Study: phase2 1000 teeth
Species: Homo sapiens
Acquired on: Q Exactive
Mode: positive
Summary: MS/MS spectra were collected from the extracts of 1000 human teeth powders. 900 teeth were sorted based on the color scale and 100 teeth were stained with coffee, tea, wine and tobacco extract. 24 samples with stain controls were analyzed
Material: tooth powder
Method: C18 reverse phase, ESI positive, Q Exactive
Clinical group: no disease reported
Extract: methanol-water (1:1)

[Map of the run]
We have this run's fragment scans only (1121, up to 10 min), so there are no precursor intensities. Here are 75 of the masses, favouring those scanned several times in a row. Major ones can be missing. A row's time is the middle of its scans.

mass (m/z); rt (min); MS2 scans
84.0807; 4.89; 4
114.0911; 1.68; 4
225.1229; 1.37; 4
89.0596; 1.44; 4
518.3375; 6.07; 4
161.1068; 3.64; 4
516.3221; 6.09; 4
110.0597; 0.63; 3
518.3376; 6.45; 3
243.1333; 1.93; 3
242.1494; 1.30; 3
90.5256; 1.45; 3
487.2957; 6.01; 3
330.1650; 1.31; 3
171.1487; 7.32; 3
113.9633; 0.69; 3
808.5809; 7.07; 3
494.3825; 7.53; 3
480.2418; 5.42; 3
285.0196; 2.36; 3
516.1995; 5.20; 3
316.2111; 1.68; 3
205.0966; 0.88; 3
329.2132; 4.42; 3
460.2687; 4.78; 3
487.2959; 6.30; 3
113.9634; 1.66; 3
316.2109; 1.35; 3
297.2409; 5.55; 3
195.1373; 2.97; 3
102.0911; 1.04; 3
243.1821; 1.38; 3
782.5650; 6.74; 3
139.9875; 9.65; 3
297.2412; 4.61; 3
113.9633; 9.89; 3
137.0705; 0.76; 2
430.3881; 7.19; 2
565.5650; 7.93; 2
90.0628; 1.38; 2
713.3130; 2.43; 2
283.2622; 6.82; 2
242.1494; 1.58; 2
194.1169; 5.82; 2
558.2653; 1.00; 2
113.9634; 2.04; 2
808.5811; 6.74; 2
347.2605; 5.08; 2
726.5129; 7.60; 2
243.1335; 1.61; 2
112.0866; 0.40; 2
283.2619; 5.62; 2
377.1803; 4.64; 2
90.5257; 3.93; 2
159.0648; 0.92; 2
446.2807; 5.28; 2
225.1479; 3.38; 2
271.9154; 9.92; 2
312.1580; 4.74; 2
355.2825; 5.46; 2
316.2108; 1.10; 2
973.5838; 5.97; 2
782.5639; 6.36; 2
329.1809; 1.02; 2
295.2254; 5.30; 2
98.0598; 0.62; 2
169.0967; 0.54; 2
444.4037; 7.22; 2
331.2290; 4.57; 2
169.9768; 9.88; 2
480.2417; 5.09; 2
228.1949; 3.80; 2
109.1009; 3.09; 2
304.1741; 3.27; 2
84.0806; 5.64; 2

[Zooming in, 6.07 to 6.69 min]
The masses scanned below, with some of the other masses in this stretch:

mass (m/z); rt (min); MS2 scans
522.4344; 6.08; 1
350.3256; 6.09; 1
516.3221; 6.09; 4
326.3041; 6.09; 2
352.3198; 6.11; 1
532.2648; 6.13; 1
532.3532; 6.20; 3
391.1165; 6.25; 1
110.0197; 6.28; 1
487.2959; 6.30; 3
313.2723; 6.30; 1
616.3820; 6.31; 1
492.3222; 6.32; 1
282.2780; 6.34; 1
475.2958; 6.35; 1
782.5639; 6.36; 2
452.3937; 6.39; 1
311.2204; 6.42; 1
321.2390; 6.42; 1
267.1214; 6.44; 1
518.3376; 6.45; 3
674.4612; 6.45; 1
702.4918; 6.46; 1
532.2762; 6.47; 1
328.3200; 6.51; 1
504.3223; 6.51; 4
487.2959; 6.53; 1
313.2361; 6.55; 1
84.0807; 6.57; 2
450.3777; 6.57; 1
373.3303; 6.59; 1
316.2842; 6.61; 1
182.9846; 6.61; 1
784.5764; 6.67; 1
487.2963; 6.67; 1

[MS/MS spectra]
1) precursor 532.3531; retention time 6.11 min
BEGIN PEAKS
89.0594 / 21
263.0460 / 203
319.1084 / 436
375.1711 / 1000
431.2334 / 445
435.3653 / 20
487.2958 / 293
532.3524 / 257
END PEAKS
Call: Neutral losses: C2H7N to 487.2958. Candidate ion formulas, none certain: C31H51NO4P+, score 0.40.

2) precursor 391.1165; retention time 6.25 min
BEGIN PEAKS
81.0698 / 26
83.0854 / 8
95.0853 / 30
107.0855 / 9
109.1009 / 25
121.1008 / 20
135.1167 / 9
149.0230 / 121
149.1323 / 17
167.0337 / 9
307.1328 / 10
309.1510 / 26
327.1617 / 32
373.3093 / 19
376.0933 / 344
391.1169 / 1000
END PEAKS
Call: Tentative composition C23H19O6+.
Assigned peaks: 81.0698 C6H9+; 95.0853 C7H11+; 149.0230 C8H5O3+; 376.0933 C22H16O6+•; 391.1169 precursor

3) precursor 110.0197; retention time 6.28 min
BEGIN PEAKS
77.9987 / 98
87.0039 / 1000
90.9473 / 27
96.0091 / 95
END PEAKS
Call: Reads as inorganic or metal-containing ion. A better scan would help confirm this.

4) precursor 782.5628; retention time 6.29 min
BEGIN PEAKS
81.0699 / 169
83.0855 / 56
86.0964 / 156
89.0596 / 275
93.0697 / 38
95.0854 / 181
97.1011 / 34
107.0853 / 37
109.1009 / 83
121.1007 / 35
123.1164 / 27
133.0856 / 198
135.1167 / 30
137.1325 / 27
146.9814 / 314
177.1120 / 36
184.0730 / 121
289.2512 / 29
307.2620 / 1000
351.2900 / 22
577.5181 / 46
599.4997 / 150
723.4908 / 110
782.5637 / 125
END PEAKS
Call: C40H80NO13+; most likely C40H76O13 as [M+NH4]+. No structure assigned.
Assigned peaks: 81.0699 C6H9+; 83.0855 C6H11+; 89.0596 C4H9O2+; 95.0854 C7H11+; 109.1009 C8H13+; 133.0856 C6H13O3+; 307.2620 C20H35O2+; 577.5181 C37H69O4+; 599.4997 C39H67O4+; 782.5637 precursor
Ranked candidates for C40H76O13 [M+NH4]+: CCCCCC=CCC=CCCCCCCCC(=O)OCCOCCOCCOCCOCCOCCOCCOCCOCCOCCOCCO (in silico), p=0.20; none of these, p=0.80

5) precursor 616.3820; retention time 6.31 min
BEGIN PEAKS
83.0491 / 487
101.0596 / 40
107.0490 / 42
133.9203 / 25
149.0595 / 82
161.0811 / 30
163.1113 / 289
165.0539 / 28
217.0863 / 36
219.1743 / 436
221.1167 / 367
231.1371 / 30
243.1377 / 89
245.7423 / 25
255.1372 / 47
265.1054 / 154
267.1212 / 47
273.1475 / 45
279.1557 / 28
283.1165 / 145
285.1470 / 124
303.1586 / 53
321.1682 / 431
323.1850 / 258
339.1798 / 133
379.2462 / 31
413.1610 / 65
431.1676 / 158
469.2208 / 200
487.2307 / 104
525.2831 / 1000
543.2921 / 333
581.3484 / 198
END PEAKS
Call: C35H54NO8+; most likely C35H50O8 as [M+NH4]+. No structure assigned.
Assigned peaks: 83.0491 C5H7O+; 101.0596 C5H9O2+; 107.0490 C7H7O+; 149.0595 C9H9O2+; 163.1113 C11H15O+; 219.1743 C15H23O+; 221.1167 C13H17O3+; 243.1377 C16H19O2+; 255.1372 C17H19O2+; 265.1054 C14H17O5+; 267.1212 C14H19O5+; 273.1475 C17H21O3+; 283.1165 C14H19O6+; 285.1470 C18H21O3+; 303.1586 C18H23O4+; 321.1682 C18H25O5+; 323.1850 C18H27O5+; 339.1798 C18H27O6+; 431.1676 C23H27O8+; 487.2307 C27H35O8+; 543.2921 C31H43O8+ (C4H11N lost); 581.3484 C35H49O7+ (H2O + NH3 lost)

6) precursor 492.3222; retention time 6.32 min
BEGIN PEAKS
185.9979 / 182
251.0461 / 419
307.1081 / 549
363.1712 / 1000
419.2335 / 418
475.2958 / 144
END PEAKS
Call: Tentatively bis(2,4-ditert-butylphenyl) hydrogen phosphate, CC(C)(C)c1ccc(OP(=O)(O)Oc2ccc(C(C)(C)C)cc2C(C)(C)C)c(C(C)(C)C)c1 (C28H43O4P, [M+NH4]+). Class: Organic phosphoric acids and derivatives.
Assigned peaks: 251.0461 C12H12O4P+; 307.1081 C16H20O4P+; 363.1712 C20H28O4P+; 419.2335 C24H36O4P+ (C4H11N lost); 475.2958 C28H44O4P+ (NH3 lost)
Ranked candidates for C28H43O4P [M+NH4]+: bis(2,4-ditert-butylphenyl) hydrogen phosphate, CC(C)(C)c1ccc(OP(=O)(O)Oc2ccc(C(C)(C)C)cc2C(C)(C)C)c(C(C)(C)C)c1, p=0.63; bis(2,6-ditert-butylphenyl) hydrogen phosphate, CC(C)(C)c1cccc(C(C)(C)C)c1OP(=O)(O)Oc1c(C(C)(C)C)cccc1C(C)(C)C, p=0.04; bis(3,5-ditert-butylphenyl) hydrogen phosphate, CC(C)(C)c1cc(OP(=O)(O)Oc2cc(C(C)(C)C)cc(C(C)(C)C)c2)cc(C(C)(C)C)c1, p=0.03; none of these, p=0.30

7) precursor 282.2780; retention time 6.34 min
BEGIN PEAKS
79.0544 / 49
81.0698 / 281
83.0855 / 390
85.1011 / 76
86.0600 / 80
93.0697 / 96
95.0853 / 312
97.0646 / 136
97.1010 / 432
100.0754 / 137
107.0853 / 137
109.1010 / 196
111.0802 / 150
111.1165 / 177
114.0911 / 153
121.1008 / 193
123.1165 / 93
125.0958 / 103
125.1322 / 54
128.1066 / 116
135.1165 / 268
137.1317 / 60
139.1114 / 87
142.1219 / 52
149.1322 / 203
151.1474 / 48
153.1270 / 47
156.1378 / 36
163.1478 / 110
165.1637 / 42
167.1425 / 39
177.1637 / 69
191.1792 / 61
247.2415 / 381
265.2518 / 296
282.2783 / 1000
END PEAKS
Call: A weak lead: FA 18:1 amide, C18H35NO, [M+H]+.
Assigned peaks: 79.0544 C6H7+; 81.0698 C6H9+; 83.0855 C6H11+; 85.1011 C6H13+; 86.0600 C4H8NO+; 93.0697 C7H9+; 95.0853 C7H11+; 97.0646 C6H9O+; 97.1010 C7H13+; 100.0754 C5H10NO+; 107.0853 C8H11+; 109.1010 C8H13+; 111.0802 C7H11O+; 111.1165 C8H15+; 114.0911 C6H12NO+; 121.1008 C9H13+; 123.1165 C9H15+; 125.0958 C8H13O+; 125.1322 C9H17+; 128.1066 C7H14NO+; 135.1165 C10H15+; 137.1317 C10H17+; 139.1114 C9H15O+; 142.1219 C8H16NO+; 149.1322 C11H17+; 151.1474 C11H19+; 153.1270 C10H17O+; 156.1378 C9H18NO+; 165.1637 C12H21+; 167.1425 C11H19O+; 247.2415 C18H31+ (H2O + NH3 lost); 265.2518 C18H33O+ (NH3 lost); 282.2783 precursor

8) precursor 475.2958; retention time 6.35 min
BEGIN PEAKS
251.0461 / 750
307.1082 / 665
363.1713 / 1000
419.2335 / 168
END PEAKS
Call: Elutes with scan 6, and together they fit one molecule, C28H43O4P, as [M+NH4]+ there and [M+H]+ here. Tentatively bis(2,4-ditert-butylphenyl) hydrogen phosphate, CC(C)(C)c1ccc(OP(=O)(O)Oc2ccc(C(C)(C)C)cc2C(C)(C)C)c(C(C)(C)C)c1 (C28H43O4P, [M+H]+). Class: Organic phosphoric acids and derivatives.
Assigned peaks: 251.0461 C12H12O4P+; 307.1082 C16H20O4P+; 363.1713 C20H28O4P+; 419.2335 C24H36O4P+ (C4H8 lost)
Ranked candidates for C28H43O4P [M+H]+: bis(2,4-ditert-butylphenyl) hydrogen phosphate, CC(C)(C)c1ccc(OP(=O)(O)Oc2ccc(C(C)(C)C)cc2C(C)(C)C)c(C(C)(C)C)c1, p=0.51; none of these, p=0.49

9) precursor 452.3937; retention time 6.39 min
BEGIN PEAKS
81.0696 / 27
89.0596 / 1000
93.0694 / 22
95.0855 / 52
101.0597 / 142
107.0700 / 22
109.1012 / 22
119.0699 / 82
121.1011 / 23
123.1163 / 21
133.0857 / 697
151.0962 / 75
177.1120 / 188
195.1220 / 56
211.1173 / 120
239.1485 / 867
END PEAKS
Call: [M+NH4]+ of C24H50O6; probably CCCCCCCCCCCCCCOCCOCCOCCOCCOCCO or a near isomer. Class: Organooxygen compounds.
Assigned peaks: 95.0855 C7H11+; 101.0597 C5H9O2+; 119.0699 C5H11O3+; 151.0962 C6H15O4+; 195.1220 C8H19O5+; 211.1173 C8H19O6+; 239.1485 C10H23O6+

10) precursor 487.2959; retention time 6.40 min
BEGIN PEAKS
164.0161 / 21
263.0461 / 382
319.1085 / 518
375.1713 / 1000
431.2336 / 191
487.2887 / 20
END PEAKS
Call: Tentatively CC(C)(C)c1cc2c(c(C(C)(C)C)c1)OP(=O)(O)Oc1c(cc(C(C)(C)C)cc1C(C)(C)C)C2 (C29H43O4P, [M+H]+). Class: Organic phosphoric acids and derivatives.
Assigned peaks: 263.0461 C13H12O4P+; 319.1085 C17H20O4P+; 375.1713 C21H28O4P+; 431.2336 C25H36O4P+ (C4H8 lost)
Ranked candidates for C29H43O4P [M+H]+: CC(C)(C)c1cc2c(c(C(C)(C)C)c1)OP(=O)(O)Oc1c(cc(C(C)(C)C)cc1C(C)(C)C)C2, p=0.54; CC(C)(C)c1ccc2c(C(C)(C)C)c1Cc1c(C(C)(C)C)ccc(c1C(C)(C)C)OP(=O)(O)O2, p=0.04; COP1(=O)Oc2c(cc(C(C)(C)C)cc2C(C)(C)C)-c2cc(C(C)(C)C)cc(C(C)(C)C)c2O1, p=0.04; CC(C)(C)c1cc2c(c(C(C)(C)C)c1)Cc1c(cc(C(C)(C)C)cc1C(C)(C)C)OP(=O)(O)O2, p=0.04; none of these, p=0.34

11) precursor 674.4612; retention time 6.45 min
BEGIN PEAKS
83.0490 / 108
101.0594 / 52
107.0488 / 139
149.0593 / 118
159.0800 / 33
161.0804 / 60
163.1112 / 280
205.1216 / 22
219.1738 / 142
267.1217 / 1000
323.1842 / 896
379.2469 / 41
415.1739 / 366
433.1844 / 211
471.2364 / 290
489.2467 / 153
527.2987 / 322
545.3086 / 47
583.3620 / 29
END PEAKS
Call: [M+NH4]+ of C39H60O8, probably CC(C)(C)c1cc(CCC(=O)OCC(CO)(CO)COC(=O)CCc2cc(C(C)(C)C)c(O)c(C(C)(C)C)c2)cc(C(C)(C)C)c1O. Class: Benzene and substituted derivatives.
Assigned peaks: 83.0490 C5H7O+; 101.0594 C5H9O2+; 107.0488 C7H7O+ hydroxybenzyl; 149.0593 C9H9O2+; 161.0804 C7H13O4+; 163.1112 C11H15O+; 219.1738 C15H23O+; 267.1217 C14H19O5+; 323.1842 C18H27O5+; 379.2469 C22H35O5+; 433.1844 C23H29O8+; 489.2467 C27H37O8+; 545.3086 C31H45O8+
Ranked candidates for C39H60O8 [M+NH4]+: CC(C)(C)c1cc(CCC(=O)OCC(CO)(CO)COC(=O)CCc2cc(C(C)(C)C)c(O)c(C(C)(C)C)c2)cc(C(C)(C)C)c1O, p=0.77; none of these, p=0.23

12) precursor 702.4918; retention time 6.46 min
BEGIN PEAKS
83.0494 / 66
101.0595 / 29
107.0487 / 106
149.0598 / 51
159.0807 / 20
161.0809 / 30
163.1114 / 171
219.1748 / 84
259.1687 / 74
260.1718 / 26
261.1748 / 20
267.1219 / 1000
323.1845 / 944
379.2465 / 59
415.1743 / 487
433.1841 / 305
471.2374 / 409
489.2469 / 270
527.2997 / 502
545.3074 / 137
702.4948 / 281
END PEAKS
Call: [M+NH4]+ of C41H64O8; a weak lead is COCC(COC)(COC(=O)CCc1cc(C(C)(C)C)c(O)c(C(C)(C)C)c1)COC(=O)CCc1cc(C(C)(C)C)c(O)c(C(C)(C)C)c1 or something close to it.
Assigned peaks: 83.0494 C5H7O+; 107.0487 C7H7O+; 149.0598 C9H9O2+; 163.1114 C11H15O+; 219.1748 C15H23O+; 259.1687 C17H23O2+; 267.1219 C14H19O5+; 323.1845 C18H27O5+; 379.2465 C22H35O5+; 433.1841 C23H29O8+; 489.2469 C27H37O8+; 545.3074 C31H45O8+; 702.4948 precursor

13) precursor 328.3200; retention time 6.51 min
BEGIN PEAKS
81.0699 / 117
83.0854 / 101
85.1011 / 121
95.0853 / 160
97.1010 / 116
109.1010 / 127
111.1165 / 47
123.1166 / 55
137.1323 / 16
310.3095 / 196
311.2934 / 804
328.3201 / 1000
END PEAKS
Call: [M+H]+ of C20H41NO2; probably NAE 18:0, CCCCCCCCCCCCCCCCCC(=O)NCCO or a near isomer. Class: Organonitrogen compounds.
Assigned peaks: 81.0699 C6H9+; 83.0854 C6H11+; 85.1011 C6H13+; 95.0853 C7H11+; 97.1010 C7H13+; 109.1010 C8H13+; 111.1165 C8H15+; 123.1166 C9H15+; 310.3095 C20H40NO+ (H2O lost); 311.2934 C20H39O2+ (NH3 lost); 328.3201 precursor

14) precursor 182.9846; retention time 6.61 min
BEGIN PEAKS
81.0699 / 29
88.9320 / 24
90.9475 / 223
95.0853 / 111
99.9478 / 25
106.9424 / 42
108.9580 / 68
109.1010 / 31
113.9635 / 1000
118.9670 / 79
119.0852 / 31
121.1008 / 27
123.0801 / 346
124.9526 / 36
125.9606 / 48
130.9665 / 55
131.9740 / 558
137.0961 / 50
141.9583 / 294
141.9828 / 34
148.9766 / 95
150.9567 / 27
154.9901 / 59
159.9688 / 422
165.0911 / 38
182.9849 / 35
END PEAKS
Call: Reads as inorganic or metal-containing ion. A better scan would help confirm this.

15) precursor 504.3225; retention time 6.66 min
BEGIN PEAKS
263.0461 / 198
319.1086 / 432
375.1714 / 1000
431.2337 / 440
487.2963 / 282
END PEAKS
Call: Tentatively CC(C)(C)c1cc2c(c(C(C)(C)C)c1)OP(=O)(O)Oc1c(cc(C(C)(C)C)cc1C(C)(C)C)C2 (C29H43O4P, [M+NH4]+).
Assigned peaks: 263.0461 C13H12O4P+; 319.1086 C17H20O4P+; 375.1714 C21H28O4P+; 431.2337 C25H36O4P+ (C4H11N lost); 487.2963 C29H44O4P+ (NH3 lost)
Ranked candidates for C29H43O4P [M+NH4]+: CC(C)(C)c1cc2c(c(C(C)(C)C)c1)OP(=O)(O)Oc1c(cc(C(C)(C)C)cc1C(C)(C)C)C2, p=0.63; none of these, p=0.37

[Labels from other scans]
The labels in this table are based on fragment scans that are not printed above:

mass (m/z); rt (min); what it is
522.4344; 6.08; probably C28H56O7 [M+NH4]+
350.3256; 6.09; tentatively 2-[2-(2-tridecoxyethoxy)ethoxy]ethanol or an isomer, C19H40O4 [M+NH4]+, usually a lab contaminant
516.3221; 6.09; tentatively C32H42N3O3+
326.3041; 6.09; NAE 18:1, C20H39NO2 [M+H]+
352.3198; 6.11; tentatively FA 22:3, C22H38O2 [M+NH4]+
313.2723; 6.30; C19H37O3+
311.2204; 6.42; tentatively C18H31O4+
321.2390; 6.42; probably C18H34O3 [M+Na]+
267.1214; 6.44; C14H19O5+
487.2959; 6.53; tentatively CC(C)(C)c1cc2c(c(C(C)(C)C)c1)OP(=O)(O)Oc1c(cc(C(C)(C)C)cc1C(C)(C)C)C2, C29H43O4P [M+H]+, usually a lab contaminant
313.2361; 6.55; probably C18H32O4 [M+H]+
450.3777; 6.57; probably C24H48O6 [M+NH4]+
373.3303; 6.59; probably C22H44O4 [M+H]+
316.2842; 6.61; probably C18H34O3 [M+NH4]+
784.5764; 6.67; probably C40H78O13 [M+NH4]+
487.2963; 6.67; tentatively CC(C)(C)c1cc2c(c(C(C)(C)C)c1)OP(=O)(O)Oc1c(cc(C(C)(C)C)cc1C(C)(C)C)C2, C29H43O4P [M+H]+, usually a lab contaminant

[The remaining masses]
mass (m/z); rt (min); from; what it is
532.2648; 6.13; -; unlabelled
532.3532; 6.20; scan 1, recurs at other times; unlabelled (perhaps background, or a peak's tail)
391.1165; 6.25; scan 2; tentatively C23H19O6+
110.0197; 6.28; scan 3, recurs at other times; probably an inorganic or metal-containing ion (perhaps background, or a peak's tail)
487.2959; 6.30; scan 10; tentatively CC(C)(C)c1cc2c(c(C(C)(C)C)c1)OP(=O)(O)Oc1c(cc(C(C)(C)C)cc1C(C)(C)C)C2, C29H43O4P [M+H]+, usually a lab contaminant
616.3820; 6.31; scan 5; probably C35H50O8 [M+NH4]+
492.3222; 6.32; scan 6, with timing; probably [M+NH4]+ of the molecule that gives 475.2958 (C28H43O4P), usually a lab contaminant
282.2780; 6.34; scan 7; tentatively FA 18:1 amide, C18H35NO [M+H]+, usually a lab contaminant
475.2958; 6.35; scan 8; tentatively bis(2,4-ditert-butylphenyl) hydrogen phosphate, C28H43O4P [M+H]+, usually a lab contaminant
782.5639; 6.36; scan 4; probably C40H76O13 [M+NH4]+
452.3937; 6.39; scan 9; likely CCCCCCCCCCCCCCOCCOCCOCCOCCOCCO or an isomer, C24H50O6 [M+NH4]+, usually a lab contaminant
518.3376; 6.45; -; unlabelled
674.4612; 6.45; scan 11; likely CC(C)(C)c1cc(CCC(=O)OCC(CO)(CO)COC(=O)CCc2cc(C(C)(C)C)c(O)c(C(C)(C)C)c2)cc(C(C)(C)C)c1O, C39H60O8 [M+NH4]+, usually a lab contaminant
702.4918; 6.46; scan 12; tentatively COCC(COC)(COC(=O)CCc1cc(C(C)(C)C)c(O)c(C(C)(C)C)c1)COC(=O)CCc1cc(C(C)(C)C)c(O)c(C(C)(C)C)c1 or an isomer, C41H64O8 [M+NH4]+, usually a lab contaminant
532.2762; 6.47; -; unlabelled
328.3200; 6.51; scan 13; likely NAE 18:0 or an isomer, C20H41NO2 [M+H]+
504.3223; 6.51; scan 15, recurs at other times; tentatively CC(C)(C)c1cc2c(c(C(C)(C)C)c1)OP(=O)(O)Oc1c(cc(C(C)(C)C)cc1C(C)(C)C)C2, C29H43O4P [M+NH4]+, usually a lab contaminant (perhaps background, or a peak's tail)
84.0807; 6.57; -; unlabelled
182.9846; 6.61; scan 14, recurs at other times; probably an inorganic or metal-containing ion (perhaps background, or a peak's tail)

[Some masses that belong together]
- At 6.35 min, 2 masses probably come from one molecule, tentatively bis(2,4-ditert-butylphenyl) hydrogen phosphate (C28H43O4P), usually a lab contaminant: 475.2958 [M+H]+ and 492.3222 [M+NH4]+.